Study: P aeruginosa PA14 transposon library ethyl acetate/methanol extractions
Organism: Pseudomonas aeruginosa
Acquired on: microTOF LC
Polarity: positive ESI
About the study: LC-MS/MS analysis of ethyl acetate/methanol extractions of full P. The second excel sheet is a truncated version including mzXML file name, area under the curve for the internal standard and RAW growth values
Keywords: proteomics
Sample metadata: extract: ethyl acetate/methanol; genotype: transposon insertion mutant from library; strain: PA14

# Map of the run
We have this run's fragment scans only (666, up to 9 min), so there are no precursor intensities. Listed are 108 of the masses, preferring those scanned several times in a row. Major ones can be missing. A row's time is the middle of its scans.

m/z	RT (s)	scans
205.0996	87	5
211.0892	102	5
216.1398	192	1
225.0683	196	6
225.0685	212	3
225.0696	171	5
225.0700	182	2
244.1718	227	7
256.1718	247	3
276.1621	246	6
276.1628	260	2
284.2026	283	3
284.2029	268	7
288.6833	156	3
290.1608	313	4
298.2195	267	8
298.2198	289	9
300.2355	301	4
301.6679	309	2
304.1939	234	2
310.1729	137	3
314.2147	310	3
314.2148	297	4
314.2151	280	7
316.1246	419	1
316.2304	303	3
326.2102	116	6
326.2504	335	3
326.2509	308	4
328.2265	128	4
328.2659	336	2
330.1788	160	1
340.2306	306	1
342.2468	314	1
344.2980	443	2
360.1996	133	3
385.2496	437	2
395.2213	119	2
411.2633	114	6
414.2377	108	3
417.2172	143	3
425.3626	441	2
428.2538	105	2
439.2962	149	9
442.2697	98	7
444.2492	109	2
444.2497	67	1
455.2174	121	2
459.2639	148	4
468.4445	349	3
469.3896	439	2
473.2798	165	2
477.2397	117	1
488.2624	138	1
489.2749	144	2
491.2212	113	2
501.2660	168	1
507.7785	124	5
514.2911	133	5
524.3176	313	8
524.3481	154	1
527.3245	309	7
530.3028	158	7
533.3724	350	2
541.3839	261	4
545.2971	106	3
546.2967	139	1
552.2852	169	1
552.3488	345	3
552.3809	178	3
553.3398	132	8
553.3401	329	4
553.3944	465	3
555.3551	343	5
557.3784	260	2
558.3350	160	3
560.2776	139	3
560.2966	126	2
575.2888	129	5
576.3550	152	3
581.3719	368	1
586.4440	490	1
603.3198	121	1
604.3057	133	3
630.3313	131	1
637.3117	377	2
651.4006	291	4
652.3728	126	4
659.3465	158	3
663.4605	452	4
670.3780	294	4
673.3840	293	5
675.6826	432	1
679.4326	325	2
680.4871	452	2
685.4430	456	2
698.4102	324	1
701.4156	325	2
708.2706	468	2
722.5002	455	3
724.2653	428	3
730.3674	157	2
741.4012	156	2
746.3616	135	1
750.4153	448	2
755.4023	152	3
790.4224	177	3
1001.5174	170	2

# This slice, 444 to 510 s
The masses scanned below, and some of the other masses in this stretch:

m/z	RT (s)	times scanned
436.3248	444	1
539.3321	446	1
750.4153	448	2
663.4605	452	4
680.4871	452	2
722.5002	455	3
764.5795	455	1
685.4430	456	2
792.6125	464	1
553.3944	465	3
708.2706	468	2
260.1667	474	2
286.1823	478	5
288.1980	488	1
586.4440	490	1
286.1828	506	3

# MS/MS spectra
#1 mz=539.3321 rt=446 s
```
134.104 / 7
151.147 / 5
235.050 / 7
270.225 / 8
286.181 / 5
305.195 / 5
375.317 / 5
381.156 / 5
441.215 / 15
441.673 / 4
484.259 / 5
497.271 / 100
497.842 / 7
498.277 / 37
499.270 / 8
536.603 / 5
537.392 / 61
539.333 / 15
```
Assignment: Best ion formula, uncertain: C31H49NaO4P+. This ion alone may not settle the call. Some main peaks are unassigned, so the spectrum may be mixed.

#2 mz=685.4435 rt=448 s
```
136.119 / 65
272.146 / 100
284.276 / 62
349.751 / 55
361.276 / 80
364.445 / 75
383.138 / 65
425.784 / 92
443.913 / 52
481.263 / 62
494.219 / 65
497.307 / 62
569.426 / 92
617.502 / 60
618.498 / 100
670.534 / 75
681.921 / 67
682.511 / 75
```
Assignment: Ion formula C42H63NaO4P+; adduct and structure open. This ion alone may not settle the call.

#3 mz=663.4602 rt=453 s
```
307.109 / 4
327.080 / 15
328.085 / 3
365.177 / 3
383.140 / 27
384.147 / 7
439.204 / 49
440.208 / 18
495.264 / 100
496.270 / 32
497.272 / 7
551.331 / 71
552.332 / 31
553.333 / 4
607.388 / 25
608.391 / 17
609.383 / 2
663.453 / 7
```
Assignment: Likely Tris(2,4-di-tert-butylphenyl)phosphate, CC(C)(C)c1ccc(OP(=O)(Oc2ccc(C(C)(C)C)cc2C(C)(C)C)Oc2ccc(C(C)(C)C)cc2C(C)(C)C)c(C(C)(C)C)c1 (C42H63O4P, [M+H]+). Likely class: Organic phosphoric acids and derivatives.
Possible structures for C42H63O4P [M+H]+ (probability): Tris(2,4-di-tert-butylphenyl)phosphate, CC(C)(C)c1ccc(OP(=O)(Oc2ccc(C(C)(C)C)cc2C(C)(C)C)Oc2ccc(C(C)(C)C)cc2C(C)(C)C)c(C(C)(C)C)c1, p=84%; something else, p=16%
Peak formulas, by exact mass: m/z 663.453 precursor; m/z 607.388 C38H56O4P+ (loss of C4H8); m/z 551.331 C34H48O4P+; m/z 495.264 C30H40O4P+; m/z 439.204 C26H32O4P+; m/z 383.140 C22H24O4P+

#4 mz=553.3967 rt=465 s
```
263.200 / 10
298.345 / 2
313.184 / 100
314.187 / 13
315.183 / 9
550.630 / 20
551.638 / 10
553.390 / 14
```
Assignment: [M+Na]+ of C30H58O5S; probably CCCCCCCCCCCCOC(=O)CCSCCC(=O)OCCCCCCC(O)CCCCC or a near isomer. Likely class: Carboxylic acids and derivatives. This ion alone may not settle the call.

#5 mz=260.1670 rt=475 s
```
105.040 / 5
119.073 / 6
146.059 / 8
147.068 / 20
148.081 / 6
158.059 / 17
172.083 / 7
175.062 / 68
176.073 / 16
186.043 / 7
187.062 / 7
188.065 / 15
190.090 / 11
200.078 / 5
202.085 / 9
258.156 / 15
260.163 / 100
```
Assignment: C16H22NO2+; most likely C16H21NO2 as [M+H]+. No structure assigned.
Possible structures for C16H21NO2 [M+H]+ (probability): 2-heptyl-3-hydroxy-4(1H)-Quinolone, CCCCCCCc1nc2ccccc2c(O)c1O, p=44%; something else, p=56%
Peak formulas, by exact mass: m/z 260.163 precursor; m/z 202.085 C12H12NO2+ (loss of C4H10); m/z 158.059 C10H8NO+; m/z 146.059 C9H8NO+

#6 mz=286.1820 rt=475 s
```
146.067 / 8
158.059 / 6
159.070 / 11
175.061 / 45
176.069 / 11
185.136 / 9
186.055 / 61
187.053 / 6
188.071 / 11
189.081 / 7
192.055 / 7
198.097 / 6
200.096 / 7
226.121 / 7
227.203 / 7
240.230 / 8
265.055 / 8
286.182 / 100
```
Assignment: C18H24NO2+; most likely C18H23NO2 as [M+H]+. No structure assigned. A better scan would help confirm this.
Peak formulas, by exact mass: m/z 286.182 precursor; m/z 226.121 C15H16NO+ (loss of C3H8O); m/z 188.071 C11H10NO2+ (loss of C7H14); m/z 186.055 C11H8NO2+; m/z 176.069 C10H10NO2+; m/z 158.059 C10H8NO+

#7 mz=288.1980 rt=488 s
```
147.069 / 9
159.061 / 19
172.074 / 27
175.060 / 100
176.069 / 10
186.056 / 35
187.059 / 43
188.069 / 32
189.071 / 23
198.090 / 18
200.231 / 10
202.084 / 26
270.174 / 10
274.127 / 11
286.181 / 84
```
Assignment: Reads as calcium adduct ion (CaC17H30N+).

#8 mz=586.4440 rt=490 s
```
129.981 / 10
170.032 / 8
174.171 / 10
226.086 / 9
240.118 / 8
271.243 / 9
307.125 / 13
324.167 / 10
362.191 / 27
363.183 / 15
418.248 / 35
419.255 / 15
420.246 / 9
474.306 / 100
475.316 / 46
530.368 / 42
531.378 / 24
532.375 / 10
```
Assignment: C36H61NO3P+; most likely C36H60NO3P as [M+H]+. No structure assigned.
Possible structures for C36H60NO3P [M+H]+ (probability): CCCCN(CCCC)P(=O)(Oc1ccc(C(C)(C)C)cc1C(C)(C)C)Oc1ccc(C(C)(C)C)cc1C(C)(C)C (in silico), p=11%; CC(C)(C)c1cc(C(C)(C)C)c(OP(N)(=O)Oc2c(C(C)(C)C)cc(C(C)(C)C)cc2C(C)(C)C)c(C(C)(C)C)c1 (in silico), p=3%; something else, p=86%
Peak formulas, by exact mass: m/z 418.248 C24H37NO3P+; m/z 362.191 C20H29NO3P+; m/z 271.243 C20H31+

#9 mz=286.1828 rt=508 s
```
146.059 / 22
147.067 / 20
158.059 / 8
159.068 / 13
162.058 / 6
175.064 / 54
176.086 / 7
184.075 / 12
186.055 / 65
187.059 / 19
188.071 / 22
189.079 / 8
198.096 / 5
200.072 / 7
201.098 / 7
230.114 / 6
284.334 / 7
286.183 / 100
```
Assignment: C18H24NO2+; most likely C18H23NO2 as [M+H]+. No structure assigned.
Possible structures for C18H23NO2 [M+H]+ (probability): 1-hydroxy-2-(non-1-en-1-yl)quinolin-4-one, CCCCCCCC=Cc1cc(=O)c2ccccc2n1O, p=19%; 1-hydroxy-2-[(E)-non-2-enyl]quinolin-4-one, CCCCCCC=CCc1cc(=O)c2ccccc2n1O, p=4%; something else, p=77%
Peak formulas, by exact mass: m/z 286.183 precursor; m/z 200.072 C12H10NO2+ (loss of C6H14); m/z 188.071 C11H10NO2+ (loss of C7H14); m/z 186.055 C11H8NO2+; m/z 184.075 C12H10NO+; m/z 158.059 C10H8NO+; m/z 146.059 C9H8NO+

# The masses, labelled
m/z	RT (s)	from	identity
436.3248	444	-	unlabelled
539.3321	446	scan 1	tentatively C31H49NaO4P+ (the spectrum may be mixed)
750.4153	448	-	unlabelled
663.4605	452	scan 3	likely Tris(2,4-di-tert-butylphenyl)phosphate, C42H63O4P [M+H]+, usually a lab contaminant
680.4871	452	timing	probably [M+NH4]+ of the molecule that gives 663.4605 (likely Tris(2,4-di-tert-butylphenyl)phosphate), usually a lab contaminant
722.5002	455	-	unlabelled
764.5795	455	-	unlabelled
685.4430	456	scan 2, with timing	probably [M+Na]+ of the molecule that gives 663.4605 (likely Tris(2,4-di-tert-butylphenyl)phosphate), usually a lab contaminant
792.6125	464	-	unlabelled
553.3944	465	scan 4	likely CCCCCCCCCCCCOC(=O)CCSCCC(=O)OCCCCCCC(O)CCCCC or an isomer, C30H58O5S [M+Na]+, usually a lab contaminant
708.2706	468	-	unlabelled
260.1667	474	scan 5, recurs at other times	probably C16H21NO2 [M+H]+ (perhaps background, or a peak's tail)
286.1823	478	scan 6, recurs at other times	probably C18H23NO2 [M+H]+ (perhaps background, or a peak's tail)
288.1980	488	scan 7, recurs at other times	probably a calcium adduct ion (perhaps background, or a peak's tail)
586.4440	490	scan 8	probably C36H60NO3P [M+H]+
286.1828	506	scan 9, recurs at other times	probably C18H23NO2 [M+H]+ (perhaps background, or a peak's tail)

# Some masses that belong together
- At 452 s, 3 masses probably come from one molecule, likely Tris(2,4-di-tert-butylphenyl)phosphate (C42H63O4P), usually a lab contaminant: 663.4605 [M+H]+, 685.4430 [M+Na]+ and 680.4871 [M+NH4]+.